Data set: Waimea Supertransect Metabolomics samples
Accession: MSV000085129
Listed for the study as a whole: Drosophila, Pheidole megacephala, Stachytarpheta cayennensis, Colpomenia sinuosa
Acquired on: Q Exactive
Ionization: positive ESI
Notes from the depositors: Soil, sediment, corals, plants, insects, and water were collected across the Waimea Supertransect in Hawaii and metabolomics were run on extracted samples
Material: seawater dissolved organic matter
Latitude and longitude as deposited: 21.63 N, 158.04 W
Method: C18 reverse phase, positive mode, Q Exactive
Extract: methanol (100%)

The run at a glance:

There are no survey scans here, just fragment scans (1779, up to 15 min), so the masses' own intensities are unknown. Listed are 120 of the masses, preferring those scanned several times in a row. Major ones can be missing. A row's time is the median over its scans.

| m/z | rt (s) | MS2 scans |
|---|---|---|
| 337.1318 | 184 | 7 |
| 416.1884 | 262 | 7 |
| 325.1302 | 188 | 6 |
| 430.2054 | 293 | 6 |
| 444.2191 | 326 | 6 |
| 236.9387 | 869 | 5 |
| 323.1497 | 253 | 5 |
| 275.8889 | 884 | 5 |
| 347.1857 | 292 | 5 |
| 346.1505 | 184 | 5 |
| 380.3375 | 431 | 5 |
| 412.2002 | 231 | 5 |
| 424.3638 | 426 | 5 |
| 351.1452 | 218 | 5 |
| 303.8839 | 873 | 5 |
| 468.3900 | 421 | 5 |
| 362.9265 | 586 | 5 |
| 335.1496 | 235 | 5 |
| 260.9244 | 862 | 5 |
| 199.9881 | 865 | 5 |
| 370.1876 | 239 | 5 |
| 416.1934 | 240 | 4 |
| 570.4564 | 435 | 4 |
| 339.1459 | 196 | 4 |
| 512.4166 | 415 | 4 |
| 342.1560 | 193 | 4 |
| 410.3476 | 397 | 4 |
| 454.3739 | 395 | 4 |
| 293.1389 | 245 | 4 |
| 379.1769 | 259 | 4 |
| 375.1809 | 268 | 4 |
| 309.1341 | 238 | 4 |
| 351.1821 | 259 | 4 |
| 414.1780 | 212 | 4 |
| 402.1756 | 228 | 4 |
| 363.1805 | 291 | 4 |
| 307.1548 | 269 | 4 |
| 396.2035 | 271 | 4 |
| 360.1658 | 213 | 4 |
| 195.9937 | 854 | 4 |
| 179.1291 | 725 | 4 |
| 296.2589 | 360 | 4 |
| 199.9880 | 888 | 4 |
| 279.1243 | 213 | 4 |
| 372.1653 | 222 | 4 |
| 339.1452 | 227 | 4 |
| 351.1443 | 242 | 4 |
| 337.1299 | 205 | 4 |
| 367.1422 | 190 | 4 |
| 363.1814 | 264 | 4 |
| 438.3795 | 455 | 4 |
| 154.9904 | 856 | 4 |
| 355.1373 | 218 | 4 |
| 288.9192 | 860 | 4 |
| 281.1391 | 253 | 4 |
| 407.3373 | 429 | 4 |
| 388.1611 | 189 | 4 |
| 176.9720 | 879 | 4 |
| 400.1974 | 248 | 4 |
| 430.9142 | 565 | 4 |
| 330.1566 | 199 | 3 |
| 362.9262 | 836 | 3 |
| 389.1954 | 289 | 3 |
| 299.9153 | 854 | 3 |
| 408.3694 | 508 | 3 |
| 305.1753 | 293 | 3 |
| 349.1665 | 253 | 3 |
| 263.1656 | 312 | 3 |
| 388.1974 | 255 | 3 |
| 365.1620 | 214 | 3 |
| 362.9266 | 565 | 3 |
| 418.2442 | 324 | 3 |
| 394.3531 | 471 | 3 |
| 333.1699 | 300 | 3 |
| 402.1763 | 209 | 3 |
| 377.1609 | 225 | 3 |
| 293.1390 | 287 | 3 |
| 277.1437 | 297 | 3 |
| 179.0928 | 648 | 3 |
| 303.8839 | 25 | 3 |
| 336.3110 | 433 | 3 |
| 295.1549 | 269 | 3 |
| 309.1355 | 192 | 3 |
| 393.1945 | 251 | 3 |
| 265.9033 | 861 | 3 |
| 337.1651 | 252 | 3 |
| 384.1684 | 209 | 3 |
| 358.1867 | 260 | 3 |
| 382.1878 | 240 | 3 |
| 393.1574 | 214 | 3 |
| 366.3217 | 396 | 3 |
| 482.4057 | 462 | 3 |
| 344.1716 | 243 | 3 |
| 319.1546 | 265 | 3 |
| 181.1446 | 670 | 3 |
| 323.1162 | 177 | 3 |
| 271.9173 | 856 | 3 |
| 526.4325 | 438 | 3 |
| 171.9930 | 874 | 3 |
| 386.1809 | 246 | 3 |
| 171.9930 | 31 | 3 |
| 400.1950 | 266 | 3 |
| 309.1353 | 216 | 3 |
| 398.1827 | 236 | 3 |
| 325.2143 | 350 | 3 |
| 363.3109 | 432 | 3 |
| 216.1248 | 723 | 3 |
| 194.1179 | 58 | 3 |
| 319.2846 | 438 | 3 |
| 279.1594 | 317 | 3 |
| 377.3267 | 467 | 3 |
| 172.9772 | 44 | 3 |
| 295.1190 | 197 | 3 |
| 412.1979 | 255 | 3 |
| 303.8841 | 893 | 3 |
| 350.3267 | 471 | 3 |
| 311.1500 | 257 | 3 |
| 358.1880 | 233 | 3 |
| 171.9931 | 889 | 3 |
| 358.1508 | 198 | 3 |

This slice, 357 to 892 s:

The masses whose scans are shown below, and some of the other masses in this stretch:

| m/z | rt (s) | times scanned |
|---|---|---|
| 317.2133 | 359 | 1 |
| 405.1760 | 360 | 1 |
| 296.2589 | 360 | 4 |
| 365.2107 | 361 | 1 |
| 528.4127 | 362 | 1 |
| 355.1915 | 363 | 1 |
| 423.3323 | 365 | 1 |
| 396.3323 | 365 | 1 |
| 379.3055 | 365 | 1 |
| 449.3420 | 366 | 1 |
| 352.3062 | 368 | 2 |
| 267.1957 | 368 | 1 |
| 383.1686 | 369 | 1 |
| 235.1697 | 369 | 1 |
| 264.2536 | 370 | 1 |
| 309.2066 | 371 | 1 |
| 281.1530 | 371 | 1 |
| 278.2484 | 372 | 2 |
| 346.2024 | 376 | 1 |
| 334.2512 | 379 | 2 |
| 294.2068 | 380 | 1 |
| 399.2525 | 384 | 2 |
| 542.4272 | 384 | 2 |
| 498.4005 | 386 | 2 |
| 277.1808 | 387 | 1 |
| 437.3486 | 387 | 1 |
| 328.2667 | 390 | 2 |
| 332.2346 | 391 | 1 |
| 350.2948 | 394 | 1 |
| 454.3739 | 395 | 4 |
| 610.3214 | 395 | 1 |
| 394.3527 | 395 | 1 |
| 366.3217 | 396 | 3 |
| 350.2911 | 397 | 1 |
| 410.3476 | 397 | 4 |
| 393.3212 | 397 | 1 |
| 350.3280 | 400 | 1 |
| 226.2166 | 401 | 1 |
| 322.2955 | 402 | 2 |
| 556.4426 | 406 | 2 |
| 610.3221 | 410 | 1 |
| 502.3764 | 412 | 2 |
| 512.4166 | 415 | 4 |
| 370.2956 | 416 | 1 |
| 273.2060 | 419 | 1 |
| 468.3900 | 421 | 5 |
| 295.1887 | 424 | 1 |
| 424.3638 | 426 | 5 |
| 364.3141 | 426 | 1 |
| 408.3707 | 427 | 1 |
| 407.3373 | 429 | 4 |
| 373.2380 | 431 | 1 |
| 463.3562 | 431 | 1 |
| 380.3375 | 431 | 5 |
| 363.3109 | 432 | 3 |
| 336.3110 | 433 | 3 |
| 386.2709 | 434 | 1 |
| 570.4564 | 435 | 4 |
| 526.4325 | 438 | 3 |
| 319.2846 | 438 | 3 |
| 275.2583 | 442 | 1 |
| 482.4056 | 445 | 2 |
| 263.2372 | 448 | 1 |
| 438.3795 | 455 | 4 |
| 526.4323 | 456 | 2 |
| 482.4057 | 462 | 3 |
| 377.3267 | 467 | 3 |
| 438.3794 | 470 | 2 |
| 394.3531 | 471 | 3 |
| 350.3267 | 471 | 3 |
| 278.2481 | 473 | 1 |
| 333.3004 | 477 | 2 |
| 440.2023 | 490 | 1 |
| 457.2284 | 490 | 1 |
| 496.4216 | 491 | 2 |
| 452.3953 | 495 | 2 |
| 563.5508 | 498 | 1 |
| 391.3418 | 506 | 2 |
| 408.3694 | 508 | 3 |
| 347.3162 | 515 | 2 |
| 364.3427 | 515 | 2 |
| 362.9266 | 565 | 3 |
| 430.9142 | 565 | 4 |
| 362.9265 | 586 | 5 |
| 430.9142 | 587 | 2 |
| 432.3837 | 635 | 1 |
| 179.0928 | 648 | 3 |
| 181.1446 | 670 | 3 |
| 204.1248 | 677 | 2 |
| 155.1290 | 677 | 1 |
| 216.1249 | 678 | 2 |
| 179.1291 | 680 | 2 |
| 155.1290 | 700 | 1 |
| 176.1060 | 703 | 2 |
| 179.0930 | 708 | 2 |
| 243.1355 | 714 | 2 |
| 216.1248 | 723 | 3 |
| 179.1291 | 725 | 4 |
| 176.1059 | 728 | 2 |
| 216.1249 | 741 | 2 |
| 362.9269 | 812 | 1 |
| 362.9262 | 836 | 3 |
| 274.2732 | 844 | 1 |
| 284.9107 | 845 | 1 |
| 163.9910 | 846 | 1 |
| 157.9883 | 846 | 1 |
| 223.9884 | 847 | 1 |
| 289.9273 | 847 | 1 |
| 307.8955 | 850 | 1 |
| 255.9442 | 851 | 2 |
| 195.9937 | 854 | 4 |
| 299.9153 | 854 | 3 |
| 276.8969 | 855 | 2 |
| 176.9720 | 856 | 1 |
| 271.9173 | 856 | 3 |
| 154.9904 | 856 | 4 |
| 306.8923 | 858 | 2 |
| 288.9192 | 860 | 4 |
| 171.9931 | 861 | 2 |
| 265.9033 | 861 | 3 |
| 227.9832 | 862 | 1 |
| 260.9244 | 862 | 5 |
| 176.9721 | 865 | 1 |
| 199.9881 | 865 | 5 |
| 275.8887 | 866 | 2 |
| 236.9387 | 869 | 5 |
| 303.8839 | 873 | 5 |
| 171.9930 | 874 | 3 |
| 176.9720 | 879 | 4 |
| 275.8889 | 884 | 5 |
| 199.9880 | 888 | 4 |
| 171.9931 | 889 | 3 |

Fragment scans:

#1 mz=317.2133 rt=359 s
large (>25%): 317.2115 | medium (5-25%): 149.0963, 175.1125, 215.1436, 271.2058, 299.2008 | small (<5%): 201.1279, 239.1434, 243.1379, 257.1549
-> Best ion formula, uncertain: C20H29O3+. A better scan would help confirm this.
Fragment ions: 149.0963 C10H13O+ | 175.1125 C12H15O+ | 201.1279 C14H17O+ | 215.1436 C15H19O+ | 239.1434 C17H19O+ | 243.1379 C16H19O2+ (C4H10O lost) | 257.1549 C17H21O2+ (C3H8O lost) | 271.2058 C19H27O+ (CH2O2 lost) | 299.2008 C20H27O2+ (H2O lost) | 317.2115 precursor

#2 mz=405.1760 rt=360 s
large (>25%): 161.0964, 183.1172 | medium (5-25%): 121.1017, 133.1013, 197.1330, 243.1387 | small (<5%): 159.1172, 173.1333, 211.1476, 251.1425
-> Low-mass fragments fit 133.1013 C10H13+, 121.1017 C9H13+. No formula scored well. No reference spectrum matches.

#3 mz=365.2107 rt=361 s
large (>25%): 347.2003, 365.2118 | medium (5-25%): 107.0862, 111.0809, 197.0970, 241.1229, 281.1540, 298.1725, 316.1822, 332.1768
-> Best ion formula, uncertain: C24H29O3+.
Fragment ions: 107.0862 C8H11+ | 111.0809 C7H11O+ | 197.0970 C14H13O+ | 241.1229 C16H17O2+ | 281.1540 C19H21O2+ (C5H8O lost) | 298.1725 C23H22+• | 316.1822 C23H24O+• | 365.2118 precursor

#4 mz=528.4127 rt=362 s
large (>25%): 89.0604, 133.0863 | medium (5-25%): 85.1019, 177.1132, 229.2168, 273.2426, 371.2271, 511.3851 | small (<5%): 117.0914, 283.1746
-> [M+NH4]+ of C26H54O9; a weak lead is CCCCCCCCCCOCCOCCOCCOCCOCCOCCOCCOCCO or something close to it.
Fragment ions: 85.1019 C6H13+ | 89.0604 C4H9O2+ | 117.0914 C6H13O2+ | 133.0863 C6H13O3+ | 177.1132 C8H17O4+ | 229.2168 C14H29O2+ | 273.2426 C16H33O3+ | 511.3851 C26H55O9+ (NH3 lost)

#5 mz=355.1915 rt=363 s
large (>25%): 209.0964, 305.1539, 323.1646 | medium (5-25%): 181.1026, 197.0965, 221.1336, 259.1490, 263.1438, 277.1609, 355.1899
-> Best ion formula, uncertain: C22H27O4+.
Fragment ions: 181.1026 C14H13+ | 197.0965 C14H13O+ | 209.0964 C15H13O+ | 221.1336 C17H17+ | 259.1490 C20H19+ | 263.1438 C19H19O+ (C3H8O3 lost) | 277.1609 C20H21O+ (C2H6O3 lost) | 305.1539 C21H21O2+ | 323.1646 C21H23O3+ (CH4O lost) | 355.1899 precursor

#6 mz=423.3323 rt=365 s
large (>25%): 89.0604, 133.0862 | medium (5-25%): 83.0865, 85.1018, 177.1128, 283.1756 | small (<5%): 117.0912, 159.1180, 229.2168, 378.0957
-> [M+H]+ of C22H46O7; a weak lead is CCCCCCCCCCOCCOCCOCCOCCOCCOCCO or something close to it. Class: Organooxygen compounds.
Fragment ions: 83.0865 C6H11+ | 85.1018 C6H13+ | 89.0604 C4H9O2+ | 117.0912 C6H13O2+ | 133.0862 C6H13O3+ | 177.1128 C8H17O4+ | 229.2168 C14H29O2+ | 283.1756 C12H27O7+

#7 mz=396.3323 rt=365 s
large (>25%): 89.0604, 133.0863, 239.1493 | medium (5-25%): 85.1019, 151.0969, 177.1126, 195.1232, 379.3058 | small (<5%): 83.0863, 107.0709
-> [M+NH4]+ of C20H42O6; a weak lead is 2-[2-[2-[2-(2-decoxyethoxy)ethoxy]ethoxy]ethoxy]ethanol, CCCCCCCCCCOCCOCCOCCOCCOCCO or something close to it.
Fragment ions: 85.1019 C6H13+ | 89.0604 C4H9O2+ | 133.0863 C6H13O3+ | 151.0969 C6H15O4+ | 177.1126 C8H17O4+ | 195.1232 C8H19O5+ | 239.1493 C10H23O6+ | 379.3058 C20H43O6+ (NH3 lost)

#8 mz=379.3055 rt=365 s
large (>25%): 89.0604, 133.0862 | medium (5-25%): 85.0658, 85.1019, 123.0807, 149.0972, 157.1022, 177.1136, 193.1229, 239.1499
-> Comes out with scan 7, and the two masses fit one molecule, C20H42O6, as [M+NH4]+ there and [M+H]+ here. [M+H]+ of C20H42O6; a weak lead is 2-[2-[2-[2-(2-decoxyethoxy)ethoxy]ethoxy]ethoxy]ethanol, CCCCCCCCCCOCCOCCOCCOCCOCCO or something close to it.
Fragment ions: 85.0658 C5H9O+ | 85.1019 C6H13+ | 89.0604 C4H9O2+ | 123.0807 C8H11O+ | 133.0862 C6H13O3+ | 149.0972 C10H13O+ | 157.1022 C12H13+ | 177.1136 C8H17O4+ | 193.1229 C12H17O2+ | 239.1499 C10H23O6+

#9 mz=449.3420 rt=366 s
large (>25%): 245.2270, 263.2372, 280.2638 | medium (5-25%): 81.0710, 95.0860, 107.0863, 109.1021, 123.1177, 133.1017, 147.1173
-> Low-mass fragments fit 147.1173 C11H15+, 133.1017 C10H13+, 123.1177 C9H15+, 109.1021 C8H13+, 107.0863 C8H11+, 95.0860 C7H11+, 81.0710 C6H9+. No formula scored well. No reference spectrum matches.

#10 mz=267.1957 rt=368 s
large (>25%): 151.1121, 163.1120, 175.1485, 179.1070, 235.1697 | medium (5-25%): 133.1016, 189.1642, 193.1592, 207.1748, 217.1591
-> Likely formula C16H26O3 ([M+H]+, ion C16H27O3+).
Fragment ions: 133.1016 C10H13+ | 151.1121 C10H15O+ | 163.1120 C11H15O+ | 175.1485 C13H19+ (C3H8O3 lost) | 179.1070 C11H15O2+ (C5H12O lost) | 189.1642 C14H21+ (C2H6O3 lost) | 193.1592 C13H21O+ (C3H6O2 lost) | 207.1748 C14H23O+ (C2H4O2 lost) | 217.1591 C15H21O+ | 235.1697 C15H23O2+ (CH4O lost)

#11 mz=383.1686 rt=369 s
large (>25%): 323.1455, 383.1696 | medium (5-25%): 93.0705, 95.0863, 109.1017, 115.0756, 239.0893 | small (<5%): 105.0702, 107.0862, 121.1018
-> Best ion formula, uncertain: C17H28NaO8+. A better scan would help confirm this.
Fragment ions: 93.0705 C7H9+ | 95.0863 C7H11+ | 105.0702 C8H9+ | 107.0862 C8H11+ | 109.1017 C8H13+ | 115.0756 C6H11O2+ | 121.1018 C9H13+ | 239.0893 C10H16NaO5+ | 383.1696 precursor

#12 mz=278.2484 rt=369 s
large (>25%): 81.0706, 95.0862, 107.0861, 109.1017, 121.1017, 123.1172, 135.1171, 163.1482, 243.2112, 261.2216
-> The ion is C18H32NO+.
Fragment ions: 81.0706 C6H9+ | 95.0862 C7H11+ | 107.0861 C8H11+ | 109.1017 C8H13+ | 121.1017 C9H13+ | 123.1172 C9H15+ | 135.1171 C10H15+ | 163.1482 C12H19+ | 243.2112 C18H27+ (H2O + NH3 lost) | 261.2216 C18H29O+ (NH3 lost)

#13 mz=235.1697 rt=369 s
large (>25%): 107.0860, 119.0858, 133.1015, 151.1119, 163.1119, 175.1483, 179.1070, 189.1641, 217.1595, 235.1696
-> The ion is C15H23O2+.
Fragment ions: 107.0860 C8H11+ | 119.0858 C9H11+ | 133.1015 C10H13+ | 151.1119 C10H15O+ (C5H8O lost) | 163.1119 C11H15O+ (C4H8O lost) | 175.1483 C13H19+ (C2H4O2 lost) | 179.1070 C11H15O2+ (C4H8 lost) | 189.1641 C14H21+ (CH2O2 lost) | 217.1595 C15H21O+ (H2O lost) | 235.1696 precursor

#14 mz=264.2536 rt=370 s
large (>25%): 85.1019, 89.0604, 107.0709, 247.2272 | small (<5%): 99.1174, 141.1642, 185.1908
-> Likely formula C14H30O3 ([M+NH4]+, ion C14H34NO3+). Class: Organooxygen compounds.
Fragment ions: 85.1019 C6H13+ | 107.0709 C4H11O3+ | 247.2272 C14H31O3+ (NH3 lost)
Possible structures for C14H30O3 [M+NH4]+ (probability): 0.30 2-(2-decoxyethoxy)ethanol, CCCCCCCCCCOCCOCCO | 0.07 2-[2-(8-methylnonoxy)ethoxy]ethanol, CC(C)CCCCCCCOCCOCCO | 0.63 other

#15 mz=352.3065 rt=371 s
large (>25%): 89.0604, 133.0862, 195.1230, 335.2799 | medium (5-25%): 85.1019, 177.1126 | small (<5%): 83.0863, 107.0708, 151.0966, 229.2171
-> Likely formula C18H38O5 ([M+NH4]+, ion C18H42NO5+).
Fragment ions: 83.0863 C6H11+ | 85.1019 C6H13+ | 107.0708 C4H11O3+ | 151.0966 C6H15O4+ | 195.1230 C8H19O5+ | 335.2799 C18H39O5+ (NH3 lost)
Possible structures for C18H38O5 [M+NH4]+ (probability): 0.37 2-[2-[2-(2-decoxyethoxy)ethoxy]ethoxy]ethanol, CCCCCCCCCCOCCOCCOCCOCCO | 0.05 2-[2-[2-[2-(8-methylnonoxy)ethoxy]ethoxy]ethoxy]ethanol, CC(C)CCCCCCCOCCOCCOCCOCCO | 0.58 other

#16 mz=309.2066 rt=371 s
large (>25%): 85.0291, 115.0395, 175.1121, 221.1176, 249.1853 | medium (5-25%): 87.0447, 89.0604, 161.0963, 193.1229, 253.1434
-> The ion is C18H29O4+.
Fragment ions: 85.0291 C4H5O2+ | 87.0447 C4H7O2+ | 115.0395 C5H7O3+ | 161.0963 C11H13O+ | 175.1121 C12H15O+ | 193.1229 C12H17O2+ | 221.1176 C13H17O3+ (C5H12O lost) | 249.1853 C16H25O2+ (C2H4O2 lost) | 253.1434 C14H21O4+ (C4H8 lost)

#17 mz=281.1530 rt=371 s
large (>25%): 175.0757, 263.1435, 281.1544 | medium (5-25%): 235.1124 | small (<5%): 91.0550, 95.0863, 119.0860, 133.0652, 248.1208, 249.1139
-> Likely formula C19H20O2 ([M+H]+, ion C19H21O2+).
Fragment ions: 175.0757 C11H11O2+ | 235.1124 C17H15O+ (C2H6O lost) | 263.1435 C19H19O+ (H2O lost) | 281.1544 precursor

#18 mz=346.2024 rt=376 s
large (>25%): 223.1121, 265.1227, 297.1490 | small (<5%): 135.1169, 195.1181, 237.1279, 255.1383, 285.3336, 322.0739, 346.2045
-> Likely formula C20H24O4 ([M+NH4]+, ion C20H28NO4+).
Fragment ions: 237.1279 C17H17O+ | 265.1227 C18H17O2+ | 297.1490 C19H21O3+ | 346.2045 precursor

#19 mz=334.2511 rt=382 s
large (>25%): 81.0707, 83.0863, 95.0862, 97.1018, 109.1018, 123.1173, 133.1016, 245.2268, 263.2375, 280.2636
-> Low-mass fragments fit 133.1016 C10H13+, 123.1173 C9H15+, 109.1018 C8H13+, 97.1018 C7H13+, 95.0862 C7H11+, 83.0863 C6H11+, 81.0707 C6H9+. No formula scored well. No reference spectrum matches.

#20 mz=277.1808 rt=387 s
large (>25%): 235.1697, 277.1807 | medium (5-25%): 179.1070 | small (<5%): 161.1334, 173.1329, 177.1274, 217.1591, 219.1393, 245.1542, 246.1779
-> Likely formula C17H24O3 ([M+H]+, ion C17H25O3+).
Fragment ions: 179.1070 C11H15O2+ (C6H10O lost) | 235.1697 C15H23O2+ (C2H2O lost) | 277.1807 precursor
Possible structures for C17H24O3 [M+H]+ (probability): 0.09 (3,6-ditert-butyl-2-formylphenyl) acetate, CC(=O)Oc1c(C(C)(C)C)ccc(C(C)(C)C)c1C=O | 0.04 (2,6-ditert-butyl-4-formylphenyl) acetate, CC(=O)Oc1c(C(C)(C)C)cc(C=O)cc1C(C)(C)C | 0.03 CC(=O)OC=C1C=C(C(C)(C)C)C(=O)C(C(C)(C)C)=C1 | 0.84 other

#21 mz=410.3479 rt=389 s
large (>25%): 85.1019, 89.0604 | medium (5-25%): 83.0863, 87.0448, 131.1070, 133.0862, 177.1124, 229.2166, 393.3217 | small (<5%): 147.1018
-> [M+NH4]+ of C21H44O6; a weak lead is 2-[2-[2-[2-(2-undecoxyethoxy)ethoxy]ethoxy]ethoxy]ethanol, CCCCCCCCCCCOCCOCCOCCOCCOCCO or something close to it. Class: Organooxygen compounds.
Fragment ions: 83.0863 C6H11+ | 85.1019 C6H13+ | 87.0448 C4H7O2+ | 131.1070 C7H15O2+ | 393.3217 C21H45O6+ (NH3 lost)

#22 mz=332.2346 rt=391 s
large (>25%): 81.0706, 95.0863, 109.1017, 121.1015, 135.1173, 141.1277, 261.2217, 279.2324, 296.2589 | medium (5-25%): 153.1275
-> Mass differences fit HCl to 296.2589. Low-mass fragments fit 135.1173 C10H15+, 121.1015 C9H13+, 109.1017 C8H13+, 95.0863 C7H11+, 81.0706 C6H9+. No formula scored well. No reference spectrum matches.

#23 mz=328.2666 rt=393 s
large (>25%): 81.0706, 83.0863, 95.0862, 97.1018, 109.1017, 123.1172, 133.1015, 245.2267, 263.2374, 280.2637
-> Mass differences fit CH4S to 280.2637. Candidate ion formulas, none certain: C19H38NOS+, score 0.61. The first would be C19H37NOS as [M+H]+. If C19H38NOS+: assigned product ions: 280.2637 C18H34NO+, 263.2374 C18H31O+, 245.2267 C18H29+, 133.1015 C10H13+, 123.1172 C9H15+, 109.1017 C8H13+, 97.1018 C7H13+, 95.0862 C7H11+, 83.0863 C6H11+, 81.0706 C6H9+. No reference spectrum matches.

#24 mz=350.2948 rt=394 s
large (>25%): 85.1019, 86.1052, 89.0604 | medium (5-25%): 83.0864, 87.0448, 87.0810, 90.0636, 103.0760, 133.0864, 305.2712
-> Low-mass fragments fit 103.0760 C5H11O2+, 89.0604 C4H9O2+, 87.0810 C5H11O+, 87.0448 C4H7O2+, 85.1019 C6H13+, 83.0864 C6H11+. No formula scored well. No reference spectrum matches.

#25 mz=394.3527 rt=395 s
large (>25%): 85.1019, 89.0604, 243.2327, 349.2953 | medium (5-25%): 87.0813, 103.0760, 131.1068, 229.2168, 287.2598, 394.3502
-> Likely formula C21H44O5 ([M+NH4]+, ion C21H48NO5+).
Fragment ions: 85.1019 C6H13+ | 87.0813 C5H11O+ | 103.0760 C5H11O2+ | 131.1068 C7H15O2+ | 349.2953 C19H41O5+ (C2H7N lost) | 394.3502 precursor

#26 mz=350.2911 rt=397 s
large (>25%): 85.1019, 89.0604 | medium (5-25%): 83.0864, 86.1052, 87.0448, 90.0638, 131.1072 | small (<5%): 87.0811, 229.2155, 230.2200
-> Low-mass fragments fit 131.1072 C7H15O2+, 89.0604 C4H9O2+, 87.0448 C4H7O2+, 85.1019 C6H13+, 83.0864 C6H11+. Candidate ion formulas, none certain: C18H40NO5+, score 0.43. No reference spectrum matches.

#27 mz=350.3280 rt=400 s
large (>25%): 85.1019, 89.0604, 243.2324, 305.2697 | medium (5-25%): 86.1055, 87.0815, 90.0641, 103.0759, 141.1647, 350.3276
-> Best ion formula, uncertain: C19H44NO4+.
Fragment ions: 85.1019 C6H13+ | 87.0815 C5H11O+ | 103.0759 C5H11O2+ | 141.1647 C10H21+ | 305.2697 C17H37O4+ (C2H7N lost) | 350.3276 precursor
Possible structures for C19H40O4 [M+NH4]+ (probability): 0.14 1-[2-[2-(2-propan-2-yloxyethoxy)ethoxy]ethoxy]decane, CCCCCCCCCCOCCOCCOCCOC(C)C | 0.05 CCCCCCCCCCOCCOCCOCCOCCC (in silico) | 0.81 other

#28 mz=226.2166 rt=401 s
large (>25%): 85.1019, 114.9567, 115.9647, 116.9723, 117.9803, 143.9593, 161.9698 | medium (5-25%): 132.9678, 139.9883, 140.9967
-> Low-mass fragments fit 85.1019 C6H13+. No formula scored well. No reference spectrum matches.

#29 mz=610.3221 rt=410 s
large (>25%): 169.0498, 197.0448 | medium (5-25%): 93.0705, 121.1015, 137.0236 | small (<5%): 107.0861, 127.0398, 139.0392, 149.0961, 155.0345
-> Candidate ion formulas, none certain: C31H48NO11+, score 0.55. If C31H48NO11+: fragment formulas: 197.0448 C9H9O5+, 169.0498 C8H9O4+, 139.0392 C7H7O3+, 137.0236 C7H5O3+, 121.1015 C9H13+, 93.0705 C7H9+. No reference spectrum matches.

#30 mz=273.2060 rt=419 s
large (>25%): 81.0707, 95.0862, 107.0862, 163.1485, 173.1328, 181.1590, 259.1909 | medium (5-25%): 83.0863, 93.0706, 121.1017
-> Likely formula C15H28O4 ([M+H]+, ion C15H29O4+). Class: Fatty Acyls.
Fragment ions: 81.0707 C6H9+ | 83.0863 C6H11+ | 93.0706 C7H9+ | 95.0862 C7H11+ | 107.0862 C8H11+ | 121.1017 C9H13+ | 163.1485 C12H19+ | 173.1328 C13H17+ | 181.1590 C12H21O+ (C3H8O3 lost) | 259.1909 C14H27O4+ (CH2 lost)
Possible structures for C15H28O4 [M+H]+ (probability): 0.15 Dimethyl brassylate, COC(=O)CCCCCCCCCCCC(=O)OC | 0.85 other

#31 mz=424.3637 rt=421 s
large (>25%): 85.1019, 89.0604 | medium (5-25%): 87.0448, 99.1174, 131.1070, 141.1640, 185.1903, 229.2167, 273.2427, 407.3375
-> Likely Laureth-5, CCCCCCCCCCCCOCCOCCOCCOCCOCCO or a close isomer (C22H46O6, [M+NH4]+).
Fragment ions: 85.1019 C6H13+ | 87.0448 C4H7O2+ | 99.1174 C7H15+ | 131.1070 C7H15O2+ | 141.1640 C10H21+ | 185.1903 C12H25O+ | 229.2167 C14H29O2+ | 407.3375 C22H47O6+ (NH3 lost)

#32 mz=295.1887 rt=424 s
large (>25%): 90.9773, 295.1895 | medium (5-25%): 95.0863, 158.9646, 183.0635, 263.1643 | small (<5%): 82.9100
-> The ion is C15H28NaO4+. Another ion of the same compound would help confirm this.

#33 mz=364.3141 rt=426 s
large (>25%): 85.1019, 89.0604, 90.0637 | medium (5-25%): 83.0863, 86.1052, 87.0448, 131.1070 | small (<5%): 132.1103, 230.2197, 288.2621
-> Likely formula C20H42O5 ([M+H]+, ion C20H43O5+). The selected precursor is its M+1 isotope peak.

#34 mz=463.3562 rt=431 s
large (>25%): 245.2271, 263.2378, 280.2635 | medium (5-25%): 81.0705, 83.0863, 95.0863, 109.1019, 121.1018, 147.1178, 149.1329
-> Low-mass fragments fit 149.1329 C11H17+, 147.1178 C11H15+, 121.1018 C9H13+, 109.1019 C8H13+, 95.0863 C7H11+, 83.0863 C6H11+, 81.0705 C6H9+. No formula scored well. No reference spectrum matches.

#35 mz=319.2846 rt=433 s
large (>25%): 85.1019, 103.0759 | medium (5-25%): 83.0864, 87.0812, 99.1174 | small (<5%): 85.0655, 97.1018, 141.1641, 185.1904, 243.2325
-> [M+H]+ of C18H38O4; a weak lead is Triethylene Glycol Monododecyl Ether, CCCCCCCCCCCCOCCOCCOCCO or something close to it.
Fragment ions: 83.0864 C6H11+ | 85.1019 C6H13+ | 87.0812 C5H11O+ | 99.1174 C7H15+ | 103.0759 C5H11O2+ | 243.2325 C15H31O2+ (C3H8O2 lost)

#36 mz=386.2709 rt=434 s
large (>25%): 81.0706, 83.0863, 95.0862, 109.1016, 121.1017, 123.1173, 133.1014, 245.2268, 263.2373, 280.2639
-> Low-mass fragments fit 133.1014 C10H13+, 123.1173 C9H15+, 121.1017 C9H13+, 109.1016 C8H13+, 95.0862 C7H11+, 83.0863 C6H11+, 81.0706 C6H9+. Candidate ion formulas, none certain: C24H36NO3+, score 0.44. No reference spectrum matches.

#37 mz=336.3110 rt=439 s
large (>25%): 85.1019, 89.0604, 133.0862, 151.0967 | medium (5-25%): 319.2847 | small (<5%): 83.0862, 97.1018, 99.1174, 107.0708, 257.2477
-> Elutes with scan 35, and together they fit one molecule, C18H38O4, as [M+H]+ there and [M+NH4]+ here. Likely Triethylene Glycol Monododecyl Ether, CCCCCCCCCCCCOCCOCCOCCO or a close isomer (C18H38O4, [M+NH4]+).
Fragment ions: 85.1019 C6H13+ | 107.0708 C4H11O3+ | 151.0967 C6H15O4+ | 319.2847 C18H39O4+ (NH3 lost)

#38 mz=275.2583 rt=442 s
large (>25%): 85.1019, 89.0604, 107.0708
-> Likely 2-(2-dodecoxyethoxy)ethanol, CCCCCCCCCCCCOCCOCCO or a close isomer (C16H34O3, [M+H]+).
Fragment ions: 85.1019 C6H13+ | 107.0708 C4H11O3+

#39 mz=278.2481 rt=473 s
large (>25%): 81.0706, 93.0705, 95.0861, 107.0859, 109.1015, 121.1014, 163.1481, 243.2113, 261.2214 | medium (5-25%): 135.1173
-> Probably FA 18:3 amide, C18H31NO, as [M+H]+.
Fragment ions: 81.0706 C6H9+ | 93.0705 C7H9+ | 95.0861 C7H11+ | 107.0859 C8H11+ | 109.1015 C8H13+ | 121.1014 C9H13+ | 135.1173 C10H15+ | 163.1481 C12H19+ | 243.2113 C18H27+ (H2O + NH3 lost) | 261.2214 C18H29O+ (NH3 lost)

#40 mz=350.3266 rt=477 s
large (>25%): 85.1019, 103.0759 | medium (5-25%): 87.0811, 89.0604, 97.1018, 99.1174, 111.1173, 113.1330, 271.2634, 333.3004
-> Likely formula C19H40O4 ([M+NH4]+, ion C19H44NO4+). Class: Organooxygen compounds.
Fragment ions: 85.1019 C6H13+ | 87.0811 C5H11O+ | 97.1018 C7H13+ | 99.1174 C7H15+ | 103.0759 C5H11O2+ | 111.1173 C8H15+ | 113.1330 C8H17+ | 271.2634 C17H35O2+ | 333.3004 C19H41O4+ (NH3 lost)
Possible structures for C19H40O4 [M+NH4]+ (probability): 0.05 2-[2-(2-tridecoxyethoxy)ethoxy]ethanol, CCCCCCCCCCCCCOCCOCCOCCO | 0.05 CCCCCCCCCCCCOCC(C)OCCOCCO (in silico) | 0.90 other

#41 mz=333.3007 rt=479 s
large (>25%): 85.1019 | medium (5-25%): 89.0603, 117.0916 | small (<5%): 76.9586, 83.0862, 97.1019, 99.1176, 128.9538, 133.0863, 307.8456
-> Likely formula C19H40O4 ([M+H]+, ion C19H41O4+).
Fragment ions: 85.1019 C6H13+ | 99.1176 C7H15+ | 117.0916 C6H13O2+
Possible structures for C19H40O4 [M+H]+ (probability): 0.26 1-[1-(1-decoxypropan-2-yloxy)propan-2-yloxy]propan-2-ol, CCCCCCCCCCOCC(C)OCC(C)OCC(C)O | 0.11 2-[2-(2-tridecoxyethoxy)ethoxy]ethanol, CCCCCCCCCCCCCOCCOCCOCCO | 0.03 CC(CO)OCC(C)OCC(C)OC(C)(C)C(C)CC(C)(C)C | 0.60 other

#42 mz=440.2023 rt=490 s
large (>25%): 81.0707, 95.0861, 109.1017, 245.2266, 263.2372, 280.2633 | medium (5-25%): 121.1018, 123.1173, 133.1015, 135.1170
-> Low-mass fragments fit 135.1170 C10H15+, 133.1015 C10H13+, 123.1173 C9H15+, 121.1018 C9H13+, 109.1017 C8H13+, 95.0861 C7H11+, 81.0707 C6H9+. No formula scored well. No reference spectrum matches.

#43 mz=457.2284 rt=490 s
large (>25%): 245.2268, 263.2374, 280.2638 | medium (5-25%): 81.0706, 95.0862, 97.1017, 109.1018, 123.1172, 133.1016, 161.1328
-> Low-mass fragments fit 161.1328 C12H17+, 133.1016 C10H13+, 123.1172 C9H15+, 109.1018 C8H13+, 97.1017 C7H13+, 95.0862 C7H11+, 81.0706 C6H9+. No formula scored well. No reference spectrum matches.

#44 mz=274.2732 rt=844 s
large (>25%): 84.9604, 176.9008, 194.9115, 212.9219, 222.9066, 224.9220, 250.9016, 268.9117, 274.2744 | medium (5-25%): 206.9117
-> Likely inorganic or metal-containing ion.

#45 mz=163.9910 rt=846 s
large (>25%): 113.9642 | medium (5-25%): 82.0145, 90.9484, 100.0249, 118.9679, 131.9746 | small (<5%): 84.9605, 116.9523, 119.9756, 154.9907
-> Reads as iron adduct ion (FeC5H6N3+).

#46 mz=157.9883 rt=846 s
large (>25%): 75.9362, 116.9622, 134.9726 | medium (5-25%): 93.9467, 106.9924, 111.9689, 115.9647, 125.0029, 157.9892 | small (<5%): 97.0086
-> Likely inorganic or metal-containing ion.

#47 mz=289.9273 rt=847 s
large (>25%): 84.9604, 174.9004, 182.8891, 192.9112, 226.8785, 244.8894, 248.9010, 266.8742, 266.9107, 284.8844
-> Likely inorganic or metal-containing ion.

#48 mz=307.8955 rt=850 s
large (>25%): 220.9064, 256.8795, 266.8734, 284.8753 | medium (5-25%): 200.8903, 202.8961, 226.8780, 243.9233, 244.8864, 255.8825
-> Likely inorganic or metal-containing ion.

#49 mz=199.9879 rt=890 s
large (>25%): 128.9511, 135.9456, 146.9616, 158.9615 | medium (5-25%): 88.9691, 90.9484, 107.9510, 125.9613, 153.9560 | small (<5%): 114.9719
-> Likely inorganic or metal-containing ion.

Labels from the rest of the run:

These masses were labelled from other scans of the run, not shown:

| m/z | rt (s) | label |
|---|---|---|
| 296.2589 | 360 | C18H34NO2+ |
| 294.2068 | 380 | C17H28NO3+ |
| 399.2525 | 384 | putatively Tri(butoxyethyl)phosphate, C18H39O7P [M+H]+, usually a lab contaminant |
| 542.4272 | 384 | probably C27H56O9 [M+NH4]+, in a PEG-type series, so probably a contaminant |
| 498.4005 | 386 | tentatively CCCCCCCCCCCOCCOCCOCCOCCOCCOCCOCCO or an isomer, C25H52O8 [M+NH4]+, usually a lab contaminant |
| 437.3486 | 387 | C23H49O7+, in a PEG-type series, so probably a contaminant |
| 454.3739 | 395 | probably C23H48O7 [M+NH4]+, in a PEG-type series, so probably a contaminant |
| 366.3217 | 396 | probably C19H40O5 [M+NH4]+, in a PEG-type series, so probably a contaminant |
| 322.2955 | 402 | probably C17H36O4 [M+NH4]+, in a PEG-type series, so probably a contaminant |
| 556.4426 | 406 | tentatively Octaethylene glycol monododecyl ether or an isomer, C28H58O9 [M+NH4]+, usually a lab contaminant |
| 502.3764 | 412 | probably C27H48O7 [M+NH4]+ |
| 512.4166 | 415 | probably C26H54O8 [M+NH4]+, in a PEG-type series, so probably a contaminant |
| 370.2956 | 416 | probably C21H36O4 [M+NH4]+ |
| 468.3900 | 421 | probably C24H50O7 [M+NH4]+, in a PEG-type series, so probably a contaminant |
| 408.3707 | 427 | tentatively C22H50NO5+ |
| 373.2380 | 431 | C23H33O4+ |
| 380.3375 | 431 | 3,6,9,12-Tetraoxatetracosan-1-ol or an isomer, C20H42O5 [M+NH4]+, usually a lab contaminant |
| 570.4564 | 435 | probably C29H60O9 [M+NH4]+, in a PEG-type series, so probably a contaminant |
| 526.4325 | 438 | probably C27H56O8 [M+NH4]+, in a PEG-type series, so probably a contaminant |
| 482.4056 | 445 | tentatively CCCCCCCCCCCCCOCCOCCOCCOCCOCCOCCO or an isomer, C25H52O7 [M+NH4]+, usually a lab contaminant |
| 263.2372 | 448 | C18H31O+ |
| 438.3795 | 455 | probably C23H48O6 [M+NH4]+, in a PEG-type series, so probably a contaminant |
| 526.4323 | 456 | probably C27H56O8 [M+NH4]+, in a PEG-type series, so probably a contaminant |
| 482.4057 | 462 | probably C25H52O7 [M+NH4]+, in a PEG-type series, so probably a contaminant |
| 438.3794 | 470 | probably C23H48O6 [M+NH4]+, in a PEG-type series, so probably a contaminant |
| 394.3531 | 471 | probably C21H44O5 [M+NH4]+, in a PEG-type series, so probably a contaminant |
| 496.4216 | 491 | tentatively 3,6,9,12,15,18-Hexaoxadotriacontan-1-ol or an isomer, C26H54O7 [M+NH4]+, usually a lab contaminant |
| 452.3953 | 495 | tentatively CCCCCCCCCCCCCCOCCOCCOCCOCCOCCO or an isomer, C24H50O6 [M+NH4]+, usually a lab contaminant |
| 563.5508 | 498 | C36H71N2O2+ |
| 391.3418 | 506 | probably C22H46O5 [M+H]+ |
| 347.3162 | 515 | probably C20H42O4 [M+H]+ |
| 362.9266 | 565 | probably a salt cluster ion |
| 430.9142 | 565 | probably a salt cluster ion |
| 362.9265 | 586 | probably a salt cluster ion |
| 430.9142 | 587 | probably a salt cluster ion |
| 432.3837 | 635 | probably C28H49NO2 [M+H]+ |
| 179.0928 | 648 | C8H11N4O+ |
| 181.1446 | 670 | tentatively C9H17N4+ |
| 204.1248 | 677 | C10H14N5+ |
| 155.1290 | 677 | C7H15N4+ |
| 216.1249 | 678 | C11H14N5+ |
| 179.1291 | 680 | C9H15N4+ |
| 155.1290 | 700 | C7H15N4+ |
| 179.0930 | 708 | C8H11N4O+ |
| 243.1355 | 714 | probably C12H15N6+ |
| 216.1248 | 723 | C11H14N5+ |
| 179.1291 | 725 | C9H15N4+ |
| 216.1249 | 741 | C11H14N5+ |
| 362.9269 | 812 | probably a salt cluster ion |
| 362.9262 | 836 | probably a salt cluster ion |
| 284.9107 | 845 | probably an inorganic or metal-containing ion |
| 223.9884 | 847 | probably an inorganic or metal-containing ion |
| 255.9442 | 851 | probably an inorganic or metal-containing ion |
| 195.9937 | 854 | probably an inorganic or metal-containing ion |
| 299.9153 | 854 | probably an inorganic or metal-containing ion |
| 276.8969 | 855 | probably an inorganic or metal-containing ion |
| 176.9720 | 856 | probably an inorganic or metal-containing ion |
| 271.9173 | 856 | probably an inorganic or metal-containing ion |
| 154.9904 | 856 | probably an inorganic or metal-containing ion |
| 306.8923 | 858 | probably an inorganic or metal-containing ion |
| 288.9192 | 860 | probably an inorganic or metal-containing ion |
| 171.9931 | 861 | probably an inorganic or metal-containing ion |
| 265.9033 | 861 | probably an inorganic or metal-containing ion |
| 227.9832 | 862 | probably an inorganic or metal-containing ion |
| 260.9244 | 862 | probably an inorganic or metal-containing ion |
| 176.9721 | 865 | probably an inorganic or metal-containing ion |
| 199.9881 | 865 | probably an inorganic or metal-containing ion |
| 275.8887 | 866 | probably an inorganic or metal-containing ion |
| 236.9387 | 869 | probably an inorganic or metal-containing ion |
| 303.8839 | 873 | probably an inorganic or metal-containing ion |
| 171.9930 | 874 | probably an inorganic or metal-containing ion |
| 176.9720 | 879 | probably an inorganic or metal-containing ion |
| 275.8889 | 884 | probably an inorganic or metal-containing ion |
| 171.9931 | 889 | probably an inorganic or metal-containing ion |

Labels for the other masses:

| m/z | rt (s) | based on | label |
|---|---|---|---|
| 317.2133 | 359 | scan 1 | tentatively C20H29O3+ |
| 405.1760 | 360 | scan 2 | unknown |
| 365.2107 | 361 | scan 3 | tentatively C24H29O3+ |
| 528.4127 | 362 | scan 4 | tentatively CCCCCCCCCCOCCOCCOCCOCCOCCOCCOCCOCCO or an isomer, C26H54O9 [M+NH4]+, usually a lab contaminant |
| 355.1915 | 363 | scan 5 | tentatively C22H27O4+ |
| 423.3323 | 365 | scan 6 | tentatively CCCCCCCCCCOCCOCCOCCOCCOCCOCCO or an isomer, C22H46O7 [M+H]+, usually a lab contaminant |
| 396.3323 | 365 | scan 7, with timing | probably [M+NH4]+ of the molecule that gives 379.3055 (C20H42O6), usually a lab contaminant |
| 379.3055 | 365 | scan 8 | tentatively 2-[2-[2-[2-(2-decoxyethoxy)ethoxy]ethoxy]ethoxy]ethanol or an isomer, C20H42O6 [M+H]+, usually a lab contaminant |
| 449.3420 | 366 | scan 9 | unknown |
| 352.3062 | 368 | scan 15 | probably C18H38O5 [M+NH4]+, in a PEG-type series, so probably a contaminant |
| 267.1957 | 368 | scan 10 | probably C16H26O3 [M+H]+ |
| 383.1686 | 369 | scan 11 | tentatively C17H28NaO8+ |
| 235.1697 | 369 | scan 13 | C15H23O2+ |
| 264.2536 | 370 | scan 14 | probably C14H30O3 [M+NH4]+, in a PEG-type series, so probably a contaminant |
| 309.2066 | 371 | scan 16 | C18H29O4+ |
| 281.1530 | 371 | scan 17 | probably C19H20O2 [M+H]+ |
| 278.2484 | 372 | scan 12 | C18H32NO+ |
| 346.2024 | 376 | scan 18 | probably C20H24O4 [M+NH4]+ |
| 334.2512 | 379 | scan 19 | unknown |
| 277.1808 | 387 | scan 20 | probably C17H24O3 [M+H]+ |
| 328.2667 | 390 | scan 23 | unknown |
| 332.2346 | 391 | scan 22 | unknown |
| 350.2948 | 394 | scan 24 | unknown |
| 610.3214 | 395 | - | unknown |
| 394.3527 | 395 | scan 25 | probably C21H44O5 [M+NH4]+ |
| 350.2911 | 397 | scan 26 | unknown |
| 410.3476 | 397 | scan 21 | tentatively 2-[2-[2-[2-(2-undecoxyethoxy)ethoxy]ethoxy]ethoxy]ethanol or an isomer, C21H44O6 [M+NH4]+, usually a lab contaminant |
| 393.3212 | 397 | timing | probably [M+H]+ of the molecule that gives 410.3476 (C21H44O6), usually a lab contaminant |
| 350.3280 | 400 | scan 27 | tentatively C19H44NO4+ |
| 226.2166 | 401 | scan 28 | unknown |
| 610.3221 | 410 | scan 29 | unknown |
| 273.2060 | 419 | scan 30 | probably C15H28O4 [M+H]+ |
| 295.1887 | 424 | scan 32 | probably C15H28NaO4+ |
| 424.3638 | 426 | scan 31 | likely Laureth-5 or an isomer, C22H46O6 [M+NH4]+, usually a lab contaminant |
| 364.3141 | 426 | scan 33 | perhaps an isotope peak of C20H43O5+ |
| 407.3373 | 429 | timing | probably [M+H]+ of the molecule that gives 424.3638 (likely Laureth-5 or an isomer), usually a lab contaminant |
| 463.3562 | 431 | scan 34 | unknown |
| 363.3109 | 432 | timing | probably [M+H]+ of the molecule that gives 380.3375 (3,6,9,12-Tetraoxatetracosan-1-ol or an isomer), usually a lab contaminant |
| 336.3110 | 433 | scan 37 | likely Triethylene Glycol Monododecyl Ether or an isomer, C18H38O4 [M+NH4]+, usually a lab contaminant |
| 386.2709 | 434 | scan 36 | unknown |
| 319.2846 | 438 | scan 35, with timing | probably [M+H]+ of the molecule that gives 336.3110 (likely Triethylene Glycol Monododecyl Ether or an isomer), usually a lab contaminant |
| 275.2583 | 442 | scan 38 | likely 2-(2-dodecoxyethoxy)ethanol or an isomer, C16H34O3 [M+H]+, usually a lab contaminant |
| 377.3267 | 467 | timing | probably [M+H]+ of the molecule that gives 394.3531 (C21H44O5), in a PEG-type series, so probably a contaminant |
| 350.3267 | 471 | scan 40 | probably C19H40O4 [M+NH4]+, in a PEG-type series, so probably a contaminant |
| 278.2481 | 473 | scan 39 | likely FA 18:3 amide, C18H31NO [M+H]+ |
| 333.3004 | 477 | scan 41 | probably C19H40O4 [M+H]+ |
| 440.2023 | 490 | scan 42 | unknown |
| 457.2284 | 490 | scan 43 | unknown |
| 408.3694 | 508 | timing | probably [M+NH4]+ of the molecule that gives 391.3418 (C22H46O5) |
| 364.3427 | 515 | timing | probably [M+NH4]+ of the molecule that gives 347.3162 (C20H42O4) |
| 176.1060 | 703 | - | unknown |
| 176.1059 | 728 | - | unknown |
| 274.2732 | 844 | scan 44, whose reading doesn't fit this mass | unknown |
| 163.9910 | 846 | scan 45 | probably an iron adduct ion |
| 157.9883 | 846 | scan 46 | probably an inorganic or metal-containing ion |
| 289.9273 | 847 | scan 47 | probably an inorganic or metal-containing ion |
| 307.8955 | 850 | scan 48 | probably an inorganic or metal-containing ion |
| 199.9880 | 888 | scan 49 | probably an inorganic or metal-containing ion |

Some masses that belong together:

- At 365 s, 2 masses probably come from one molecule, tentatively 2-[2-[2-[2-(2-decoxyethoxy)ethoxy]ethoxy]ethoxy]ethanol or an isomer (C20H42O6), usually a lab contaminant: 379.3055 [M+H]+ and 396.3323 [M+NH4]+.
- At 397 s, 2 masses probably come from one molecule, tentatively 2-[2-[2-[2-(2-undecoxyethoxy)ethoxy]ethoxy]ethoxy]ethanol or an isomer (C21H44O6), usually a lab contaminant: 410.3476 [M+NH4]+ and 393.3212 [M+H]+.
- At 426 s, 2 masses probably come from one molecule, likely Laureth-5 or an isomer (C22H46O6), usually a lab contaminant: 424.3638 [M+NH4]+ and 407.3373 [M+H]+.
- At 431 s, 2 masses probably come from one molecule, 3,6,9,12-Tetraoxatetracosan-1-ol or an isomer (C20H42O5), usually a lab contaminant: 380.3375 [M+NH4]+ and 363.3109 [M+H]+.
- At 433 s, 2 masses probably come from one molecule, likely Triethylene Glycol Monododecyl Ether or an isomer (C18H38O4), usually a lab contaminant: 336.3110 [M+NH4]+ and 319.2846 [M+H]+.
- At 471 s, 2 masses probably come from one molecule, C21H44O5, in a PEG-type series, so probably a contaminant: 394.3531 [M+NH4]+ and 377.3267 [M+H]+.
- At 506 s, 2 masses probably come from one molecule, C22H46O5: 391.3418 [M+H]+ and 408.3694 [M+NH4]+.
- At 515 s, 2 masses probably come from one molecule, C20H42O4: 347.3162 [M+H]+ and 364.3427 [M+NH4]+.